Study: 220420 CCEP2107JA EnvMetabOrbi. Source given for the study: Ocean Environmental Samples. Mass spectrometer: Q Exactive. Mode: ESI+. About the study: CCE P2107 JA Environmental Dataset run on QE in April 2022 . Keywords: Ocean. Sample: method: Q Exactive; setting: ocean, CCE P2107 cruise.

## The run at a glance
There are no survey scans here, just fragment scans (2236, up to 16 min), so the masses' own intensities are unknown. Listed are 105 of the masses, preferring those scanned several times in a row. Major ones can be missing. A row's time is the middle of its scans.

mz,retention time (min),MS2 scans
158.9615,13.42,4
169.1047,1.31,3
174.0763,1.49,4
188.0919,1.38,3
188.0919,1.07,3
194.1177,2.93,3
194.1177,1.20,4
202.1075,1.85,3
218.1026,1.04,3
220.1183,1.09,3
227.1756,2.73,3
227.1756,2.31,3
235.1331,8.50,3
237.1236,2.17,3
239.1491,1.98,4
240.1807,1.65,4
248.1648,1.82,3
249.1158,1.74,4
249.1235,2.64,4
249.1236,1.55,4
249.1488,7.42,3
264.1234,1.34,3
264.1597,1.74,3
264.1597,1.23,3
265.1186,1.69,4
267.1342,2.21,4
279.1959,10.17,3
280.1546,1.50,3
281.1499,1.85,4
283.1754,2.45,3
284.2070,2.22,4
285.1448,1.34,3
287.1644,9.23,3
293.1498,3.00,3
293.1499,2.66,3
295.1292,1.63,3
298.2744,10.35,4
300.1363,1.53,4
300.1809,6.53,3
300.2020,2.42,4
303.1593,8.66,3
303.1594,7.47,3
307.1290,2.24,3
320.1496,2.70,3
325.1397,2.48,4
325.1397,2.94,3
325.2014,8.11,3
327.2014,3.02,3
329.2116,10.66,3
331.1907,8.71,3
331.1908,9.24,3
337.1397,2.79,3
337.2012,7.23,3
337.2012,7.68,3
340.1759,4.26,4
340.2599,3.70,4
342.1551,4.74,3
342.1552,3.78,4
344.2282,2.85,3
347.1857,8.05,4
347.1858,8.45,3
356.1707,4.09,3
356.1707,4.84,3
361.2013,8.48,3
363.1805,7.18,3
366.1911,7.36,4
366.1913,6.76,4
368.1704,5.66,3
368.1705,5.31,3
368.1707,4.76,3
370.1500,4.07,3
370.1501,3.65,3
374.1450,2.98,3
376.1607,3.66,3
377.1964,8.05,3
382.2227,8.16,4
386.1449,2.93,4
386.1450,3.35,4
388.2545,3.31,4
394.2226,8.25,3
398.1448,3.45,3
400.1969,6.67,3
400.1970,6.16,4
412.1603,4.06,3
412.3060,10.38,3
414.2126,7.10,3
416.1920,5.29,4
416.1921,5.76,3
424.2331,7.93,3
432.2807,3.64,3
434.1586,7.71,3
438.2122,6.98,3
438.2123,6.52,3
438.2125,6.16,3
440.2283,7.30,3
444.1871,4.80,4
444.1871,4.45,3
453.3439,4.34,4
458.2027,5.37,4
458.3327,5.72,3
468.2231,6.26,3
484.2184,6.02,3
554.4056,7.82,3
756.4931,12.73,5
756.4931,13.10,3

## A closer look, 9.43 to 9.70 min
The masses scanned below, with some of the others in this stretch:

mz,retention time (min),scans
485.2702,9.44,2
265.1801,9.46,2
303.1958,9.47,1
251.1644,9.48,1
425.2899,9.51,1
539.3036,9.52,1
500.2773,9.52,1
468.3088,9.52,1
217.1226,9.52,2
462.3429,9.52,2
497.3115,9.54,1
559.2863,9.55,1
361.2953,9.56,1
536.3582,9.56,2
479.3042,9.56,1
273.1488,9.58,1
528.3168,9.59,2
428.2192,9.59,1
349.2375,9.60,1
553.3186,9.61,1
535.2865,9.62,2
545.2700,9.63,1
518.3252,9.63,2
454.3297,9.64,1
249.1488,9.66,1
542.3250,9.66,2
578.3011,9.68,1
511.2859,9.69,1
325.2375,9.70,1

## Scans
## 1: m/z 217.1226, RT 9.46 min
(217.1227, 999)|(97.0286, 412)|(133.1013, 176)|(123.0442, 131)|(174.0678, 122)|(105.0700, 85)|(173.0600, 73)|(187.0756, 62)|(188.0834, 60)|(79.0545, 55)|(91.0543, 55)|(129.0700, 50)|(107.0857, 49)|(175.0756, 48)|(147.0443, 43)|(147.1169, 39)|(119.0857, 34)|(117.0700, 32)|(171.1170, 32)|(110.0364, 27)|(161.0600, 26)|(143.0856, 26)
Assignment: The ion is C14H17O2+. Estimated probability 1.00.
Annotated peaks: 79.0545 = C6H7+ (C8H10O2 lost); 91.0543 = C7H7+ (C7H10O2 lost); 97.0286 = C5H5O2+ (C9H12 lost); 105.0700 = C8H9+ (C6H8O2 lost); 107.0857 = C8H11+ (C6H6O2 lost); 117.0700 = C9H9+ (C5H8O2 lost); 119.0857 = C9H11+ (C5H6O2 lost); 123.0442 = C7H7O2+ (C7H10 lost); 129.0700 = C10H9+ (C4H8O2 lost); 143.0856 = C11H11+ (C3H6O2 lost); 147.0443 = C9H7O2+ (C5H10 lost); 147.1169 = C11H15+ (C3H2O2 lost); 161.0600 = C10H9O2+ (C4H8 lost); 171.1170 = C13H15+ (CH2O2 lost); 173.0600 = C11H9O2+ (C3H8 lost); 174.0678 = C11H10O2+•; 175.0756 = C11H11O2+ (C3H6 lost); 187.0756 = C12H11O2+ (C2H6 lost); 188.0834 = C12H12O2+•; 217.1227 = C14H17O2+ (precursor)

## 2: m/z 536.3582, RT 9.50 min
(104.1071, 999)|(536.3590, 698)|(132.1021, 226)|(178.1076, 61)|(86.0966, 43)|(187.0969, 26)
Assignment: [M+H]+ of C30H49NO7; probably LDGCC 20:5, CCC=CCC=CCC=CCC=CCC=CCCCC(=O)OCC(O)COC(OCC[N+](C)(C)C)C(=O)[O-] or a near isomer. A better scan would help confirm this. Estimated probability 0.73.
Annotated peaks: 86.0966 = C5H12N+; 104.1071 = C5H14NO+; 132.1021 = C6H14NO2+; 178.1076 = C7H16NO4+; 536.3590 = C30H50NO7+ (precursor)

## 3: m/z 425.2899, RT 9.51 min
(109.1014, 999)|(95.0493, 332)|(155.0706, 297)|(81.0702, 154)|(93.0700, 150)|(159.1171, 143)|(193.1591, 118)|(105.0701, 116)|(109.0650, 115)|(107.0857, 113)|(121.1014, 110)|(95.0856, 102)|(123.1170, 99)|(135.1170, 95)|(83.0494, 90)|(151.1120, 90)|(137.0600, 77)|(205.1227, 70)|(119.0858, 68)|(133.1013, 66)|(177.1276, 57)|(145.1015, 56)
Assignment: Likely formula C24H40O6 ([M+H]+, ion C24H41O6+). Estimated probability 0.95.
Annotated peaks: 81.0702 = C6H9+; 83.0494 = C5H7O+; 93.0700 = C7H9+; 95.0493 = C6H7O+; 95.0856 = C7H11+; 105.0701 = C8H9+; 107.0857 = C8H11+; 109.0650 = C7H9O+; 109.1014 = C8H13+; 119.0858 = C9H11+; 121.1014 = C9H13+; 123.1170 = C9H15+; 135.1170 = C10H15+; 137.0600 = C8H9O2+; 151.1120 = C10H15O+; 155.0706 = C8H11O3+; 159.1171 = C12H15+; 177.1276 = C12H17O+; 193.1591 = C13H21O+; 205.1227 = C13H17O2+

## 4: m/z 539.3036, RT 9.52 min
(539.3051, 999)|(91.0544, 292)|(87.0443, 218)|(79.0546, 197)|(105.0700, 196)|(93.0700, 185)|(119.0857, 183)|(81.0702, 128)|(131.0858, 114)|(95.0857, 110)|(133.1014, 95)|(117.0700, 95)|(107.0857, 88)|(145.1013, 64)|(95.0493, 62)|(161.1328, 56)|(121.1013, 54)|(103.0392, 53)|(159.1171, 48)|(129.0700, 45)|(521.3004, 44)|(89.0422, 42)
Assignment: Tentative formulas, best first: C29H47O7S+, score 0.65. Top candidate: [M+H]+ of C29H46O7S. If C29H47O7S+: peaks explained: 161.1328 C12H17+, 159.1171 C12H15+, 131.0858 C10H11+, 129.0700 C10H9+, 121.1013 C9H13+, 119.0857 C9H11+, 117.0700 C9H9+, 107.0857 C8H11+, 105.0700 C8H9+, 103.0392 C4H7O3+, 95.0857 C7H11+, 95.0493 C6H7O+, 93.0700 C7H9+, 91.0544 C7H7+, 89.0422 C4H9S+, 87.0443 C4H7O2+, 81.0702 C6H9+, 79.0546 C6H7+.

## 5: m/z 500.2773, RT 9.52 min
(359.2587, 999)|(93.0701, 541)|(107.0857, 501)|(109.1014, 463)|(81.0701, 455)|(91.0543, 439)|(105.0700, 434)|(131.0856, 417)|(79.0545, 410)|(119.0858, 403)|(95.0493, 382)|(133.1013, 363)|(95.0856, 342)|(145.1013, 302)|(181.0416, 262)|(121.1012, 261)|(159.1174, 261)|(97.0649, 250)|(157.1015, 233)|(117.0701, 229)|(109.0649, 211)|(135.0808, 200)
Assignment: LPE 20:5, C25H42NO7P, [M+H]+; lysophosphatidylethanolamine by its class-specific fragments.
Annotated peaks: 79.0545 = C6H7+; 81.0701 = C6H9+; 91.0543 = C7H7+; 93.0701 = C7H9+; 95.0493 = C6H7O+; 95.0856 = C7H11+; 97.0649 = C6H9O+; 105.0700 = C8H9+; 107.0857 = C8H11+; 109.0649 = C7H9O+; 109.1014 = C8H13+; 117.0701 = C9H9+; 119.0858 = C9H11+; 121.1012 = C9H13+; 131.0856 = C10H11+; 135.0808 = C9H11O+; 157.1015 = C12H13+; 159.1174 = C12H15+; 359.2587 = C23H35O3+ (C2H8NO4P lost)

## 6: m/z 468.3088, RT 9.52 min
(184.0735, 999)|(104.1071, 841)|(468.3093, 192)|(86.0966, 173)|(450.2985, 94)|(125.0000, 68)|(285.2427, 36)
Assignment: [M+H]+ of LPC 14:0, C22H46NO7P (rule-based lipid annotation).
Annotated peaks: 86.0966 = C5H12N+; 104.1071 = C5H14NO+; 125.0000 = C2H6O4P+; 184.0735 = C5H15NO4P+; 450.2985 = C22H45NO6P+ (H2O lost); 468.3093 = C22H47NO7P+ (precursor)

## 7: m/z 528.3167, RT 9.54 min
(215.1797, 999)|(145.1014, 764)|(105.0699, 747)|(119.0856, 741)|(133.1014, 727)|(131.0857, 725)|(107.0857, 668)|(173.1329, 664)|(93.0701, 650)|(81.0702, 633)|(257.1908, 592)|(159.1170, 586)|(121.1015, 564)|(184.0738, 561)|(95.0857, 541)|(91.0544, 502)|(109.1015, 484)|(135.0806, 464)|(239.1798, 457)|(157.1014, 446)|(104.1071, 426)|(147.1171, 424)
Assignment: Tentative formulas, best first: C27H46NO9+, score 0.79. If C27H46NO9+: peaks explained: 257.1908 C18H25O+, 239.1798 C18H23+, 215.1797 C16H23+, 173.1329 C13H17+, 159.1170 C12H15+, 157.1014 C12H13+, 147.1171 C11H15+, 135.0806 C9H11O+, 131.0857 C10H11+, 121.1015 C9H13+, 119.0856 C9H11+, 109.1015 C8H13+, 107.0857 C8H11+, 105.0699 C8H9+, 95.0857 C7H11+, 93.0701 C7H9+, 91.0544 C7H7+, 81.0702 C6H9+.

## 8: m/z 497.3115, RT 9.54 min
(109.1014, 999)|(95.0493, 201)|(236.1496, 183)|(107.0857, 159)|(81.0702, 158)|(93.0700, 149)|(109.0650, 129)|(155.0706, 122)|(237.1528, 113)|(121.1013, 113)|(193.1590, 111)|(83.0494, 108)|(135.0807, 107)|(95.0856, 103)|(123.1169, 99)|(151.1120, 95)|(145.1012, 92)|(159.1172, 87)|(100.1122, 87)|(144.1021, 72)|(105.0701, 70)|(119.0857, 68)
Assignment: Likely formula C27H44O8 ([M+H]+, ion C27H45O8+). Estimated probability 0.84.
Annotated peaks: 81.0702 = C6H9+; 83.0494 = C5H7O+; 93.0700 = C7H9+; 95.0493 = C6H7O+; 95.0856 = C7H11+; 105.0701 = C8H9+; 107.0857 = C8H11+; 109.0650 = C7H9O+; 109.1014 = C8H13+; 119.0857 = C9H11+; 121.1013 = C9H13+; 123.1169 = C9H15+; 135.0807 = C9H11O+; 151.1120 = C10H15O+; 155.0706 = C8H11O3+; 159.1172 = C12H15+; 193.1590 = C13H21O+

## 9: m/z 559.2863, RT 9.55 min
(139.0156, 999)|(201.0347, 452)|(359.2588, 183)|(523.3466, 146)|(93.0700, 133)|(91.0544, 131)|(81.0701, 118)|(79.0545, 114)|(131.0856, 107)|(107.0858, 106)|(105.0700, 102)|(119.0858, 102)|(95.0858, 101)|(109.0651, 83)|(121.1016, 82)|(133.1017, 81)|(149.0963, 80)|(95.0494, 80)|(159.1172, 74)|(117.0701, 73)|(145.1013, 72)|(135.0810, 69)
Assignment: Tentative composition C28H48O7PS+. Estimated probability 0.85.
Annotated peaks: 79.0545 = C6H7+; 81.0701 = C6H9+; 91.0544 = C7H7+; 93.0700 = C7H9+; 95.0494 = C6H7O+; 95.0858 = C7H11+; 105.0700 = C8H9+; 107.0858 = C8H11+; 109.0651 = C7H9O+; 117.0701 = C9H9+; 119.0858 = C9H11+; 121.1016 = C9H13+; 131.0856 = C10H11+; 135.0810 = C9H11O+; 139.0156 = C3H8O4P+; 149.0963 = C10H13O+; 159.1172 = C12H15+; 359.2588 = C23H35O3+

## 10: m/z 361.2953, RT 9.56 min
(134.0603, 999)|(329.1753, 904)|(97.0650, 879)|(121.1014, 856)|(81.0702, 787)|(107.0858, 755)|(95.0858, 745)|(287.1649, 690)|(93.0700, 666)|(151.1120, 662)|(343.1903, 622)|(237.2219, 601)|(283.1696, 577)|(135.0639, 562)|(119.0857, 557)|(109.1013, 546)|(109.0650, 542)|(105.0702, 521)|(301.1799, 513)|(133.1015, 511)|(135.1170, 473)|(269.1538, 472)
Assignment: Tentative composition C20H41O5+. Estimated probability 0.75.
Annotated peaks: 81.0702 = C6H9+; 93.0700 = C7H9+; 95.0858 = C7H11+; 97.0650 = C6H9O+; 105.0702 = C8H9+; 107.0858 = C8H11+; 109.0650 = C7H9O+; 109.1013 = C8H13+; 119.0857 = C9H11+; 121.1014 = C9H13+; 135.1170 = C10H15+; 151.1120 = C10H15O+

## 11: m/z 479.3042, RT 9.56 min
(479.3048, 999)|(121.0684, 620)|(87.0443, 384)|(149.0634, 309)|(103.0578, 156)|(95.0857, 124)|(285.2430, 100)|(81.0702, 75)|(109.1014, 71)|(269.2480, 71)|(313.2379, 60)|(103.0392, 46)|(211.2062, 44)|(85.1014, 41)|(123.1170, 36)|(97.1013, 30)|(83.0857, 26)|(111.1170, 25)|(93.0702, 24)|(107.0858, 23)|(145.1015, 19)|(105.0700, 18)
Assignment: Tentative formulas, best first: C24H47O7S+, score 0.83. Top candidate: [M+H]+ of C24H46O7S. If C24H47O7S+: peaks explained: 313.2379 C18H33O4+, 285.2430 C17H33O3+, 269.2480 C17H33O2+, 211.2062 C14H27O+, 149.0634 C6H13O2S+, 123.1170 C9H15+, 121.0684 C5H13OS+, 111.1170 C8H15+, 109.1014 C8H13+, 103.0578 C5H11S+, 103.0392 C4H7O3+, 97.1013 C7H13+, 95.0857 C7H11+, 87.0443 C4H7O2+, 85.1014 C6H13+, 83.0857 C6H11+, 81.0702 C6H9+.

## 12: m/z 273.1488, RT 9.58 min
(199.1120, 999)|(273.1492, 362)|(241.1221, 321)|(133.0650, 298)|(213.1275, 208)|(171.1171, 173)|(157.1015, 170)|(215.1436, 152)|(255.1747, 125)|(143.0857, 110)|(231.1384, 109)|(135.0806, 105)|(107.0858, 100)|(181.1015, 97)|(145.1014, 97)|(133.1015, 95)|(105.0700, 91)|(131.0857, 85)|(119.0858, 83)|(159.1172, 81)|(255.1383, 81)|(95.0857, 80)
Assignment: The ion is C17H21O3+. Estimated probability 0.99.
Annotated peaks: 95.0857 = C7H11+ (C10H10O3 lost); 105.0700 = C8H9+ (C9H12O3 lost); 107.0858 = C8H11+ (C9H10O3 lost); 119.0858 = C9H11+ (C8H10O3 lost); 131.0857 = C10H11+ (C7H10O3 lost); 133.0650 = C9H9O+ (C8H12O2 lost); 135.0806 = C9H11O+ (C8H10O2 lost); 143.0857 = C11H11+ (C6H10O3 lost); 157.1015 = C12H13+ (C5H8O3 lost); 159.1172 = C12H15+ (C5H6O3 lost); 171.1171 = C13H15+ (C4H6O3 lost); 181.1015 = C14H13+ (C3H8O3 lost); 199.1120 = C14H15O+ (C3H6O2 lost); 213.1275 = C15H17O+ (C2H4O2 lost); 215.1436 = C15H19O+ (C2H2O2 lost); 231.1384 = C15H19O2+ (C2H2O lost); 241.1221 = C16H17O2+ (CH4O lost); 255.1383 = C17H19O2+ (H2O lost); 273.1492 = C17H21O3+ (precursor)

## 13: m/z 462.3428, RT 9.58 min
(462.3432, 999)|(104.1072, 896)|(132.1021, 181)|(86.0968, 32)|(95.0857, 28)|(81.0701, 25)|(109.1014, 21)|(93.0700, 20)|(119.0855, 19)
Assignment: [M+H]+ of C24H47NO7; a weak lead is LDGCC 14:0, CCCCCCCCCCCCCC(=O)OCC(O)COC(OCC[N+](C)(C)C)C(=O)[O-] or something close to it. Estimated probability 0.65.
Annotated peaks: 104.1072 = C5H14NO+; 132.1021 = C6H14NO2+; 462.3432 = C24H48NO7+ (precursor)
Candidates for C24H47NO7 [M+H]+, with the chance of each: LDGCC 14:0, CCCCCCCCCCCCCC(=O)OCC(O)COC(OCC[N+](C)(C)C)C(=O)[O-] (0.44); other (0.56)

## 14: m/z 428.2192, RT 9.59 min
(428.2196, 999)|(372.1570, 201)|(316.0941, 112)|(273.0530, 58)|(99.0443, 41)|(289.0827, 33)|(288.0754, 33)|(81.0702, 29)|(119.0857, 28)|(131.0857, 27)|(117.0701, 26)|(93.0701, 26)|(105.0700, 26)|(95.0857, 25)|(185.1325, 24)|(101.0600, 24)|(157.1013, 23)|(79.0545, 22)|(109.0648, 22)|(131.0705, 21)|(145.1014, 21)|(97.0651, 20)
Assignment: Reads as metal adduct ion. Estimated probability 0.66.

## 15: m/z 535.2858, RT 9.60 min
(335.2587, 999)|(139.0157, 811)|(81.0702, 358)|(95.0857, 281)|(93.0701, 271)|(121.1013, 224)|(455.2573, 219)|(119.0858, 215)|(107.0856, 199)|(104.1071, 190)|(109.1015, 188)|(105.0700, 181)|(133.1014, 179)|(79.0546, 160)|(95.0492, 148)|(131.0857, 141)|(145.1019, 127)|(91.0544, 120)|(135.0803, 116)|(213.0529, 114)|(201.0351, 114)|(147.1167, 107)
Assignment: Fragments with one fitting formula: 147.1167 C11H15+, 135.0803 C9H11O+, 131.0857 C10H11+, 121.1013 C9H13+, 119.0858 C9H11+, 109.1015 C8H13+, 107.0856 C8H11+, 105.0700 C8H9+, 104.1071 C5H14NO+, 95.0857 C7H11+, 95.0492 C6H7O+, 93.0701 C7H9+, 91.0544 C7H7+, 81.0702 C6H9+, 79.0546 C6H7+. Possible markers: 104.1071 (choline).

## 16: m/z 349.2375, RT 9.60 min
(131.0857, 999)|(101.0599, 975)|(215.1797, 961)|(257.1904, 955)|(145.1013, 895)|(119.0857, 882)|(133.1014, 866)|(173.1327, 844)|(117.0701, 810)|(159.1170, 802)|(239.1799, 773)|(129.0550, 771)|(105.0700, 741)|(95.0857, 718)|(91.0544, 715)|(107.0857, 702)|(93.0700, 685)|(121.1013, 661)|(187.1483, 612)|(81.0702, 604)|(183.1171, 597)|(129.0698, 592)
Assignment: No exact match. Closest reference: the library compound, CC1=CC(=O)C(=O)C(C)CC(CO)C(C)CC2C=C(C)C2CC1 ([M+H]+ 319.2268), shifted by +30.0106 (+CH2O). Likely C21H32O4, observed as [M+H]+. Treat the relationship as a lead only.
Annotated peaks: 81.0702 = C6H9+; 91.0544 = C7H7+; 93.0700 = C7H9+; 95.0857 = C7H11+; 105.0700 = C8H9+; 107.0857 = C8H11+; 117.0701 = C9H9+; 119.0857 = C9H11+; 121.1013 = C9H13+; 131.0857 = C10H11+; 159.1170 = C12H15+ (C9H18O4 lost); 173.1327 = C13H17+ (C8H16O4 lost); 183.1171 = C14H15+; 187.1483 = C14H19+ (C7H14O4 lost); 257.1904 = C18H25O+ (C3H8O3 lost)

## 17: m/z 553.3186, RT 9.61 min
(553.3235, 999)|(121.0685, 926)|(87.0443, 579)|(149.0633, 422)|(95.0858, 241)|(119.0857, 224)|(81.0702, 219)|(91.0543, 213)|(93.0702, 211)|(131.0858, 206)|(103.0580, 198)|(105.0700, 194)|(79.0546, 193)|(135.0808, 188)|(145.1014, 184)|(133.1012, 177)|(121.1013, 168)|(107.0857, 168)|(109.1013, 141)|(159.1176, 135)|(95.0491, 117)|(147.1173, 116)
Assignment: Fragments with one fitting formula: 147.1173 C11H15+, 135.0808 C9H11O+, 131.0858 C10H11+, 121.1013 C9H13+, 119.0857 C9H11+, 109.1013 C8H13+, 107.0857 C8H11+, 105.0700 C8H9+, 95.0858 C7H11+, 95.0491 C6H7O+, 93.0702 C7H9+, 91.0543 C7H7+, 87.0443 C4H7O2+, 81.0702 C6H9+, 79.0546 C6H7+. Possible markers: 91.0543 (benzyl or tropylium). Tentative formulas, best first: C30H49O7S+, score 0.22.

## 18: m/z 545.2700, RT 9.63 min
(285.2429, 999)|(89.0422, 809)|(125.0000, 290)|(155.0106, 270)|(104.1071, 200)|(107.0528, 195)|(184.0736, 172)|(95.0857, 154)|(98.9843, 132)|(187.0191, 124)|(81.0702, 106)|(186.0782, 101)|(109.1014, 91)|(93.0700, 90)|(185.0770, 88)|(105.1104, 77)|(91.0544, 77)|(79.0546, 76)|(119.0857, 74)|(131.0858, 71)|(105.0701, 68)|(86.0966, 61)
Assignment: Fragments with one fitting formula: 131.0858 C10H11+, 119.0857 C9H11+, 109.1014 C8H13+, 105.0701 C8H9+, 104.1071 C5H14NO+, 95.0857 C7H11+, 93.0700 C7H9+, 91.0544 C7H7+, 86.0966 C5H12N+, 81.0702 C6H9+, 79.0546 C6H7+. Possible markers: 104.1071 (choline).

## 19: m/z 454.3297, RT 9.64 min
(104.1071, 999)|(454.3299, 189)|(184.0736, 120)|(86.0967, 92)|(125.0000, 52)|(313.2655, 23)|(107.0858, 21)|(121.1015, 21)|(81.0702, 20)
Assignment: Likely the lipid LPC O-14:0 (C22H48NO6P, [M+H]+). Estimated probability 0.74.
Annotated peaks: 86.0967 = C5H12N+; 104.1071 = C5H14NO+; 125.0000 = C2H6O4P+; 184.0736 = C5H15NO4P+; 454.3299 = C22H49NO6P+ (precursor)

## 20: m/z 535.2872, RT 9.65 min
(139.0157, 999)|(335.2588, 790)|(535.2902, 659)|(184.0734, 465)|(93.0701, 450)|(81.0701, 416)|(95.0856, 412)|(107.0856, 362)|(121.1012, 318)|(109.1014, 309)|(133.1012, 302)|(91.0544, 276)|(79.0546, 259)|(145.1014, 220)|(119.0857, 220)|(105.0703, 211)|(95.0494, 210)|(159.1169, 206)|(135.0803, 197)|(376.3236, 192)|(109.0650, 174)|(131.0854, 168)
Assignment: Formula C23H43F3N4O4 ([M+K]+), rings plus double bonds: 3. No structure assigned.
Annotated peaks: 81.0701 = C6H9+; 91.0544 = C7H7+; 93.0701 = C7H9+; 95.0494 = C6H7O+; 95.0856 = C7H11+; 107.0856 = C8H11+; 109.0650 = C7H9O+; 109.1014 = C8H13+; 119.0857 = C9H11+; 121.1012 = C9H13+; 131.0854 = C10H11+; 135.0803 = C9H11O+; 159.1169 = C12H15+; 376.3236 = C21H43FNO3+ (C2F2KN3O lost); 535.2902 = C23H43F3KN4O4+ (precursor)

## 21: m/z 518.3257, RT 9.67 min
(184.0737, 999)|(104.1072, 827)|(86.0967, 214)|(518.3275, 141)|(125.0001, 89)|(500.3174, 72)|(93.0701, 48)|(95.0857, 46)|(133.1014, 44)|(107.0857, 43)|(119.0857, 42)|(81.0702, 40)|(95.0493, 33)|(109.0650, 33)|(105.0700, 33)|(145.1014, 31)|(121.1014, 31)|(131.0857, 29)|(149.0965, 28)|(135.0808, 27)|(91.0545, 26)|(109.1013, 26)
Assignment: LPC 18:3, C26H48NO7P, [M+H]+; lysophosphatidylcholine by its class-specific fragments.
Annotated peaks: 86.0967 = C5H12N+; 93.0701 = C7H9+; 95.0857 = C7H11+; 104.1072 = C5H14NO+; 107.0857 = C8H11+; 119.0857 = C9H11+; 125.0001 = C2H6O4P+; 184.0737 = C5H15NO4P+; 518.3275 = C26H49NO7P+ (precursor)

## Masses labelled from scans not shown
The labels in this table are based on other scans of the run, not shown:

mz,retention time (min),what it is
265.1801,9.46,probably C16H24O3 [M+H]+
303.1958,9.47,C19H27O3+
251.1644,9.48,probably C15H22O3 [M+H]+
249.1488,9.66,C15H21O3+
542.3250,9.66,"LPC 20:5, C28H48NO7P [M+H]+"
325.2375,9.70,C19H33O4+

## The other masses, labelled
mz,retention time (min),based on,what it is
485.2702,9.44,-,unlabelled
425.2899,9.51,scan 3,probably C24H40O6 [M+H]+
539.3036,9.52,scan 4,unlabelled
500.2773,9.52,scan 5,"LPE 20:5, C25H42NO7P [M+H]+"
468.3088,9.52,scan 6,"LPC 14:0, C22H46NO7P [M+H]+"
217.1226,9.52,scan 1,C14H17O2+
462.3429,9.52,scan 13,"tentatively LDGCC 14:0 or an isomer, C24H47NO7 [M+H]+"
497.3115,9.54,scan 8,probably C27H44O8 [M+H]+
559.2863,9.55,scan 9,tentatively C28H48O7PS+
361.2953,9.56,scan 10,tentatively C20H41O5+
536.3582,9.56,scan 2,"likely LDGCC 20:5 or an isomer, C30H49NO7 [M+H]+"
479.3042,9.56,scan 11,unlabelled
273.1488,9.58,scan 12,C17H21O3+
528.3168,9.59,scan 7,unlabelled
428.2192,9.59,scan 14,probably a metal adduct ion
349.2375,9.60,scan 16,probably C21H32O4 [M+H]+
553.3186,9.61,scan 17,unlabelled
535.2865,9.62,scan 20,probably C23H43F3N4O4 [M+K]+
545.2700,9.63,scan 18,unlabelled
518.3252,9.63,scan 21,"LPC 18:3, C26H48NO7P [M+H]+"
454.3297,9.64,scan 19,"likely LPC O-14:0, C22H48NO6P [M+H]+"
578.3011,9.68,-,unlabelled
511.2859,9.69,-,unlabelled